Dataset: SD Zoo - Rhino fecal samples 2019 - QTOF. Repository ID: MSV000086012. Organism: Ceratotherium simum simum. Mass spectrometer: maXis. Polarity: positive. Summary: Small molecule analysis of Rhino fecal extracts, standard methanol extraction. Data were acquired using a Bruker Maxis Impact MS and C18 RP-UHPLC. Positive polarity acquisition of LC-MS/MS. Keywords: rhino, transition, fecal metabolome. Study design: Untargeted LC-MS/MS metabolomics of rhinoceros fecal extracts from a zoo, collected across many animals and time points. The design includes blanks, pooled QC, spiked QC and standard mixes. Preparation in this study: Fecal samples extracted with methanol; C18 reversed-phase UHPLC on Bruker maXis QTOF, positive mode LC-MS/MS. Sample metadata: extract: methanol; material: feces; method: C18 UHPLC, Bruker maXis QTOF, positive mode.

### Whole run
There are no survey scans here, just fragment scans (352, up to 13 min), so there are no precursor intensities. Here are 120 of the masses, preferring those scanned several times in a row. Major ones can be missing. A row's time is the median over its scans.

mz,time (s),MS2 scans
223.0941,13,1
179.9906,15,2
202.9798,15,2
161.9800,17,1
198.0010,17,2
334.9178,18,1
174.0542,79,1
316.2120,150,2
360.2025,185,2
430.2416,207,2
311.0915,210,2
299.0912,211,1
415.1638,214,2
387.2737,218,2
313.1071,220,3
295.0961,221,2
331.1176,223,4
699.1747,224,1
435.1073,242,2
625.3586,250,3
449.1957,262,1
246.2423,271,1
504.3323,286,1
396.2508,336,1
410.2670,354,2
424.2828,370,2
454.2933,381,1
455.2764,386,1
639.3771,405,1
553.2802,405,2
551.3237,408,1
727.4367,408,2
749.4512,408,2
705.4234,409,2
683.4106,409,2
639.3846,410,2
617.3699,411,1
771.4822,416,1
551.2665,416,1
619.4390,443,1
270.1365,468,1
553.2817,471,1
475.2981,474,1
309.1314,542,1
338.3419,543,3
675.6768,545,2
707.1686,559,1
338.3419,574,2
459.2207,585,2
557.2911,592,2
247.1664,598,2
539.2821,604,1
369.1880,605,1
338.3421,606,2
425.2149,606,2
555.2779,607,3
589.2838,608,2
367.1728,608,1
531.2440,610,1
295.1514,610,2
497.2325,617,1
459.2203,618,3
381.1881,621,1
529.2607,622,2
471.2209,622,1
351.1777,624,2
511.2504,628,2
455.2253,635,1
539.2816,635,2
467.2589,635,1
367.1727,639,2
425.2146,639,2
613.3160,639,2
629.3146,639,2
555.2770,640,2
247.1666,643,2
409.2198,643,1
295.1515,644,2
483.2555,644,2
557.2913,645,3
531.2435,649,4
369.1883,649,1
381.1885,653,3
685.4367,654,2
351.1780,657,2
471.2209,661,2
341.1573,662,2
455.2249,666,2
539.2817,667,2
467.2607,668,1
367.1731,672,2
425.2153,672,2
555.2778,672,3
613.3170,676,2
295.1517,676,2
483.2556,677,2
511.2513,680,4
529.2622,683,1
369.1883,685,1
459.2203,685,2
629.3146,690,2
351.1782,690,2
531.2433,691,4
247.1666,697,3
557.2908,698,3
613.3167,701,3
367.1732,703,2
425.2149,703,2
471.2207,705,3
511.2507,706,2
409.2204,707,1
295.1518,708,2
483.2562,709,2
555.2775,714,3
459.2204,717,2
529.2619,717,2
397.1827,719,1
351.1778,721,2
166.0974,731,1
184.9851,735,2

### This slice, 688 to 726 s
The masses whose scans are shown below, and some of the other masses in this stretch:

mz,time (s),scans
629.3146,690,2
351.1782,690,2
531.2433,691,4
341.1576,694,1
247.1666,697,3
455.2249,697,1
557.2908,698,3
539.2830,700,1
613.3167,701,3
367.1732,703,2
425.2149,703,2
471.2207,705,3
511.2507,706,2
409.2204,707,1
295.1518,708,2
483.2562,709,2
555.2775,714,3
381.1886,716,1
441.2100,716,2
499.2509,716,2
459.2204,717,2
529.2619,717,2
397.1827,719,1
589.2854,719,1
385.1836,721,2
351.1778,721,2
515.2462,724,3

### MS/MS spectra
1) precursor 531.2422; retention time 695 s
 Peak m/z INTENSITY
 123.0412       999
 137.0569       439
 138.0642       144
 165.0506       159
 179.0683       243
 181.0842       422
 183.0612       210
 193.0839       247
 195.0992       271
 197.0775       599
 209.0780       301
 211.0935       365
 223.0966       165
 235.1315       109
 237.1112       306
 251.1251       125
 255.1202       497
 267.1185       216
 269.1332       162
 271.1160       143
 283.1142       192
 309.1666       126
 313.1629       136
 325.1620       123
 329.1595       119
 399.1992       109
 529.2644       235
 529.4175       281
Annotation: Mass differences fit C5H8O4 to 399.1992.

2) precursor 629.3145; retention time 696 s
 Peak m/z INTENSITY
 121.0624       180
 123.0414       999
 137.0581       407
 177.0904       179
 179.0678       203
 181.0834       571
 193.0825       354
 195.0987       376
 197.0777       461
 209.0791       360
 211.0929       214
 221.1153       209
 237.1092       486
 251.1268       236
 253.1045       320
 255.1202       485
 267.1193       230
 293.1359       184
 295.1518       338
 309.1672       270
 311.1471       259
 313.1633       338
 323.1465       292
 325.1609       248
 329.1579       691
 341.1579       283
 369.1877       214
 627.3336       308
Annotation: Candidate ion formulas, none certain: C29H50NaO13+, score 0.11.

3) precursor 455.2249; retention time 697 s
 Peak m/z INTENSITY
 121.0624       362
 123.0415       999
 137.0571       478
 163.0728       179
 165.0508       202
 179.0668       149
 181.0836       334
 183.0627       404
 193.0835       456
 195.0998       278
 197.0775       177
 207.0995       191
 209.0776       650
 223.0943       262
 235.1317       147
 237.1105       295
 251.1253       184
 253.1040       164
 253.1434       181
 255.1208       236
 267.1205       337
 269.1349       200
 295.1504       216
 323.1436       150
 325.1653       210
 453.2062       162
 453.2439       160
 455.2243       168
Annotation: Ion C21H36NaO9+, likely [M+Na]+ of C21H36O9; structure open. This scan alone may not settle the call. Confidence 0.71.
Peaks:
- m/z 163.0728 C8H12NaO2+
- m/z 207.0995 C10H16NaO3+
- m/z 251.1253 C12H20NaO4+
- m/z 253.1040 C11H18NaO5+
- m/z 253.1434 C14H21O4+
- m/z 269.1349 C12H22NaO5+
- m/z 325.1653 C17H25O6+
- m/z 455.2243 precursor

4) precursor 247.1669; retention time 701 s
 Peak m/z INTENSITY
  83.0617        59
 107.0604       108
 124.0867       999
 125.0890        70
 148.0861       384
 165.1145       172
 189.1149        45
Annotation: Tentative composition C12H19N6+. Confidence 0.74.
Peaks:
- m/z 83.0617 C4H7N2+
- m/z 107.0604 C6H7N2+
- m/z 124.0867 C6H10N3+
- m/z 148.0861 C8H10N3+ (loss of C4H9N3)
- m/z 165.1145 C8H13N4+ (loss of C4H6N2)
- m/z 189.1149 C10H13N4+ (loss of C2H6N2)

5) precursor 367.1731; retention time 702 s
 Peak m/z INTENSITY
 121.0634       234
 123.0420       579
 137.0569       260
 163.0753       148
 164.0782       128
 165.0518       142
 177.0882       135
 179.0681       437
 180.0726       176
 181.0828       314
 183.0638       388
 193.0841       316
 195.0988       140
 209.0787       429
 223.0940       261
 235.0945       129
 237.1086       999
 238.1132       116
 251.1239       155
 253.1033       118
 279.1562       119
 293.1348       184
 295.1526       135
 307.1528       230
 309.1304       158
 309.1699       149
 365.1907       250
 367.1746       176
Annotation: Ion C17H28NaO7+, likely [M+Na]+ of C17H28O7; structure open. This scan alone may not settle the call. Confidence 0.74.
Peaks:
- m/z 163.0753 C10H11O2+
- m/z 235.0945 C11H16NaO4+
- m/z 251.1239 C12H20NaO4+
- m/z 253.1033 C11H18NaO5+
- m/z 279.1562 C14H24NaO4+ (loss of C3H4O3)
- m/z 293.1348 C14H22NaO5+ (loss of C3H6O2)
- m/z 307.1528 C15H24NaO5+ (loss of C2H4O2)
- m/z 309.1304 C14H22NaO6+ (loss of C3H6O)
- m/z 367.1746 precursor

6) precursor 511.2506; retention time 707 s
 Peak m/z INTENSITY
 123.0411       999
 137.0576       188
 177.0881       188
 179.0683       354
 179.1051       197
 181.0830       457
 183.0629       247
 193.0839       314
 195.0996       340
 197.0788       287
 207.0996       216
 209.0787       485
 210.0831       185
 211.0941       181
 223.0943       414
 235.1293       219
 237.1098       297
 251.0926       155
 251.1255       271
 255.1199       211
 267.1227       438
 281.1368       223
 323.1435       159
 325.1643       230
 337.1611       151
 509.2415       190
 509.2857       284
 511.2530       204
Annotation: Tentative composition C22H35N6O8+. The call may need more than this one scan. Confidence 0.57.
Peaks:
- m/z 179.1051 C7H11N6+
- m/z 207.0996 C8H11N6O+
- m/z 511.2530 precursor
Possible structures for C22H34N6O8 [M+H]+ (probability):
- CC(NC(=O)C1CCCN1C(=O)CNC(=O)C1CC(O)CN1C(=O)C1CCCN1C(=O)CN)C(=O)O: 39%
- something else: 61%

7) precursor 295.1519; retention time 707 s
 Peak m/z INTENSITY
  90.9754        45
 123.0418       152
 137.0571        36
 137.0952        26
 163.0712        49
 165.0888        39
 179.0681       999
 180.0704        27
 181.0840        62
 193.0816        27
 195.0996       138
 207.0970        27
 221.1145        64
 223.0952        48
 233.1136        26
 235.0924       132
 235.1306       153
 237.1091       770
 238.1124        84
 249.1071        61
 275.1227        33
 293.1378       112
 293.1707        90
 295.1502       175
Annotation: Tentative composition C14H24NaO5+. Confidence 0.80.
Peaks:
- m/z 221.1145 C11H18NaO3+ (loss of C3H6O2)
- m/z 235.0924 C11H16NaO4+ (loss of C3H8O)
Possible structures for C14H24O5 [M+Na]+ (probability):
- 1,2-bis[(4S)-2,2-dimethyl-1,3-dioxolan-4-yl]but-3-en-2-ol, C=CC(O)(CC1COC(C)(C)O1)C1COC(C)(C)O1: 16%
- something else: 84%

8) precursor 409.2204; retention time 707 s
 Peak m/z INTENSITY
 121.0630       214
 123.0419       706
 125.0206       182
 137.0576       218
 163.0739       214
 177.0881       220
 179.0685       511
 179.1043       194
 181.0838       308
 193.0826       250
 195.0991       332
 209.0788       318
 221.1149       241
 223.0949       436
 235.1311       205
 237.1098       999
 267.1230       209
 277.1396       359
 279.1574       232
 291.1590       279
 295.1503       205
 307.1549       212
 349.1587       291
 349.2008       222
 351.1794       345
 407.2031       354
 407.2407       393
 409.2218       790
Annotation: Tentative composition C20H34NaO7+. This scan alone may not settle the call. Confidence 0.70.
Peaks:
- m/z 125.0206 C4H6NaO3+
- m/z 163.0739 C8H12NaO2+
- m/z 179.1043 C9H16NaO2+
- m/z 221.1149 C11H18NaO3+
- m/z 277.1396 C14H22NaO4+
- m/z 307.1549 C17H23O5+
- m/z 409.2218 precursor

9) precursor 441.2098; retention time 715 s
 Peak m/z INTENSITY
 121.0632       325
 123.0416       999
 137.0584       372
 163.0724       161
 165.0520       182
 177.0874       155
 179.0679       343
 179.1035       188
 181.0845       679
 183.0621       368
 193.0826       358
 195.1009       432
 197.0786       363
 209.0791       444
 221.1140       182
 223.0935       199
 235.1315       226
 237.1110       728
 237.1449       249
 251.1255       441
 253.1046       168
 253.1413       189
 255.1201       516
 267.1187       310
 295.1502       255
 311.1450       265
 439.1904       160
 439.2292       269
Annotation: Ion C20H34NaO9+, likely [M+Na]+ of C20H34O9; structure open. This scan alone may not settle the call. Confidence 0.81.
Peaks:
- m/z 163.0724 C8H12NaO2+
- m/z 179.1035 C9H16NaO2+
- m/z 221.1140 C11H18NaO3+
- m/z 237.1449 C12H22NaO3+
- m/z 251.1255 C12H20NaO4+
- m/z 253.1046 C11H18NaO5+
- m/z 253.1413 C12H22NaO4+
- m/z 311.1450 C14H24NaO6+

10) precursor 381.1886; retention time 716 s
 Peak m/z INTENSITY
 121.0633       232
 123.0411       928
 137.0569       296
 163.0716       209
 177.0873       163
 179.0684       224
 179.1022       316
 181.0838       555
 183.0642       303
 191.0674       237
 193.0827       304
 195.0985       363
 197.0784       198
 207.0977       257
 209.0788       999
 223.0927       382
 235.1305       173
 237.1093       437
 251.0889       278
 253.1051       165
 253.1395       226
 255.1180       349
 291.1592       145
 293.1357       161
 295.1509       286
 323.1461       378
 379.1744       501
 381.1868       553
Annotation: Ion C18H30NaO7+, likely [M+Na]+ of C18H30O7; structure open. This scan alone may not settle the call. Confidence 0.90.
Peaks:
- m/z 191.0674 C9H12NaO3+
- m/z 207.0977 C10H16NaO3+
- m/z 251.0889 C11H16NaO5+
- m/z 253.1051 C11H18NaO5+
- m/z 253.1395 C12H22NaO4+
- m/z 293.1357 C14H22NaO5+ (loss of C4H8O2)
- m/z 323.1461 C15H24NaO6+ (loss of C3H6O)
- m/z 381.1868 precursor

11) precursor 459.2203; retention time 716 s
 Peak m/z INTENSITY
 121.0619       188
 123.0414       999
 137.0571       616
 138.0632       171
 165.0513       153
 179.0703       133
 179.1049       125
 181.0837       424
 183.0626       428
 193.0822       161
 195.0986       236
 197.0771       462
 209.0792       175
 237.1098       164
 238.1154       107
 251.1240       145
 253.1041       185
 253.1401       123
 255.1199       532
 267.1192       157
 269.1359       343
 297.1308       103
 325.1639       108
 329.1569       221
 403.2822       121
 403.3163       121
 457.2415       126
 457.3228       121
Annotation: Tentative composition C20H36NaO10+. Another ion of the same compound would help confirm this. Confidence 0.50.
Peaks:
- m/z 179.1049 C9H16NaO2+
- m/z 251.1240 C12H20NaO4+
- m/z 253.1041 C11H18NaO5+
- m/z 253.1401 C12H22NaO4+
- m/z 269.1359 C12H22NaO5+
- m/z 297.1308 C13H22NaO6+
- m/z 329.1569 C14H26NaO7+

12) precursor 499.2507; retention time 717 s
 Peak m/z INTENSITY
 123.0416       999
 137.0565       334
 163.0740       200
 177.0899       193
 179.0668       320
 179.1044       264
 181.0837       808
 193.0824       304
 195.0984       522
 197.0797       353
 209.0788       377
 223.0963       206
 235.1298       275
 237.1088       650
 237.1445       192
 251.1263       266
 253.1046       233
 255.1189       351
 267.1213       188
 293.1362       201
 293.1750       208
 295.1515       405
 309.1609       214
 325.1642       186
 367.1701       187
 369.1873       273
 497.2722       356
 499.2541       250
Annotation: Tentative composition C23H40NaO10+. This scan alone may not settle the call. Confidence 0.72.
Peaks:
- m/z 163.0740 C8H12NaO2+
- m/z 179.1044 C9H16NaO2+
- m/z 237.1445 C12H22NaO3+
- m/z 253.1046 C11H18NaO5+
- m/z 293.1362 C14H22NaO5+
- m/z 293.1750 C17H25O4+
- m/z 367.1701 C17H28NaO7+
- m/z 369.1873 C17H30NaO7+
- m/z 499.2541 precursor

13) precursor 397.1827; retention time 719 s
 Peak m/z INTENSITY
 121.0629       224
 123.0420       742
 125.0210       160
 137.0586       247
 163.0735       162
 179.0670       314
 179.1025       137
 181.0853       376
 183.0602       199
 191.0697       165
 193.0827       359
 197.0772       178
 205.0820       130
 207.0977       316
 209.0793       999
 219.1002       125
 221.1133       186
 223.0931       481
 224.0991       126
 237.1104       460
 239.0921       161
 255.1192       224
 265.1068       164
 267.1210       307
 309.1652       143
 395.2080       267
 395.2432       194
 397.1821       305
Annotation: Ion C18H30NaO8+, likely [M+Na]+ of C18H30O8; structure open. This scan alone may not settle the call. Confidence 0.83.
Peaks:
- m/z 125.0210 C4H6NaO3+
- m/z 163.0735 C8H12NaO2+
- m/z 191.0697 C11H11O3+
- m/z 207.0977 C10H16NaO3+
- m/z 219.1002 C11H16NaO3+
- m/z 221.1133 C11H18NaO3+
- m/z 239.0921 C12H15O5+
- m/z 265.1068 C12H18NaO5+
- m/z 309.1652 C15H26NaO5+ (loss of C3H4O3)
- m/z 397.1821 precursor

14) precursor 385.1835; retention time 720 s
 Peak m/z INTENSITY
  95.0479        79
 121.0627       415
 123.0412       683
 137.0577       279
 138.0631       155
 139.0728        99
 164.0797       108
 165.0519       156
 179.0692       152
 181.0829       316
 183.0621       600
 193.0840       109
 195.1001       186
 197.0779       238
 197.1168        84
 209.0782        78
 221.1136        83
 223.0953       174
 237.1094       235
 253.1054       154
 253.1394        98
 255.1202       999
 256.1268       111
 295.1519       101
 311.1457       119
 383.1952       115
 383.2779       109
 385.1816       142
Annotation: Tentative composition C17H30NaO8+. Confidence 0.60.
Peaks:
- m/z 95.0479 C4H8NaO+
- m/z 139.0728 C6H12NaO2+
- m/z 197.1168 C11H17O3+
- m/z 221.1136 C11H18NaO3+
- m/z 253.1054 C11H18NaO5+
- m/z 253.1394 C12H22NaO4+
- m/z 311.1457 C14H24NaO6+ (loss of C3H6O2)
- m/z 385.1816 precursor

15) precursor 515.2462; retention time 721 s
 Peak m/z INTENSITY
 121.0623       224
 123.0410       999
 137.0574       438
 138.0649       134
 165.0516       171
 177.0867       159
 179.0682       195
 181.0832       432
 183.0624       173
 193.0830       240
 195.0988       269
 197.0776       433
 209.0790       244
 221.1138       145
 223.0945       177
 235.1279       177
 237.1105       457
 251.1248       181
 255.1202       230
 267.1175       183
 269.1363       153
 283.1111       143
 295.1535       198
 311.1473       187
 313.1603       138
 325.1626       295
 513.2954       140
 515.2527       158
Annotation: Tentative composition C21H35N6O9+. The call may need more than this one scan. Confidence 0.64.

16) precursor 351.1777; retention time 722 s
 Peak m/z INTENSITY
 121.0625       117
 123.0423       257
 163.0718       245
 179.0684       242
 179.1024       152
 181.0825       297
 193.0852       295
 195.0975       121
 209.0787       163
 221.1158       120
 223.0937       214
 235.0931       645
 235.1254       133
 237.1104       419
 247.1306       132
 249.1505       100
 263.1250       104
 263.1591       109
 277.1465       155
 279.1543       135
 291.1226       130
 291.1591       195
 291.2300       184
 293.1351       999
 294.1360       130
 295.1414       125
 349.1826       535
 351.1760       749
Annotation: Tentative composition C17H28NaO6+. Confidence 0.56.
Peaks:
- m/z 163.0718 C8H12NaO2+
- m/z 235.0931 C11H16NaO4+
- m/z 247.1306 C13H20NaO3+
- m/z 249.1505 C15H21O3+
- m/z 263.1250 C13H20NaO4+ (loss of C4H8O2)
- m/z 291.1226 C14H20NaO5+ (loss of C3H8O)
- m/z 293.1351 C14H22NaO5+ (loss of C3H6O)
- m/z 351.1760 precursor

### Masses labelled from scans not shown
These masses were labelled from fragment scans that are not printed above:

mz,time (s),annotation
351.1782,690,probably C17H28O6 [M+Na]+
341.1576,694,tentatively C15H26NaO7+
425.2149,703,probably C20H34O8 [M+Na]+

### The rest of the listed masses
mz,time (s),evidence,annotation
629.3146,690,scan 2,unlabelled
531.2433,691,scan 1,unlabelled
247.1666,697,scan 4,tentatively C12H19N6+
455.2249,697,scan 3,probably C21H36O9 [M+Na]+
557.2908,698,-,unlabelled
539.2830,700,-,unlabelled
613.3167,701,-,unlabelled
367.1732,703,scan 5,probably C17H28O7 [M+Na]+
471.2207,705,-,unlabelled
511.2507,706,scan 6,tentatively C22H35N6O8+
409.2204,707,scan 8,tentatively C20H34NaO7+
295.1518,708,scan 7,tentatively C14H24NaO5+
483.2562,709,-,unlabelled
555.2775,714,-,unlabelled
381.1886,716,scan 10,probably C18H30O7 [M+Na]+
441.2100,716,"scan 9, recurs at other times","probably C20H34O9 [M+Na]+ (perhaps background, or a peak's tail)"
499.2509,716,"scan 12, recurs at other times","tentatively C23H40NaO10+ (perhaps background, or a peak's tail)"
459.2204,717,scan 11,tentatively C20H36NaO10+
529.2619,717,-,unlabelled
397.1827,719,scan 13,probably C18H30O8 [M+Na]+
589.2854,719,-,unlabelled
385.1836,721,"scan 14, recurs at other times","tentatively C17H30NaO8+ (perhaps background, or a peak's tail)"
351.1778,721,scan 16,tentatively C17H28NaO6+
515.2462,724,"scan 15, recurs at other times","tentatively C21H35N6O9+ (perhaps background, or a peak's tail)"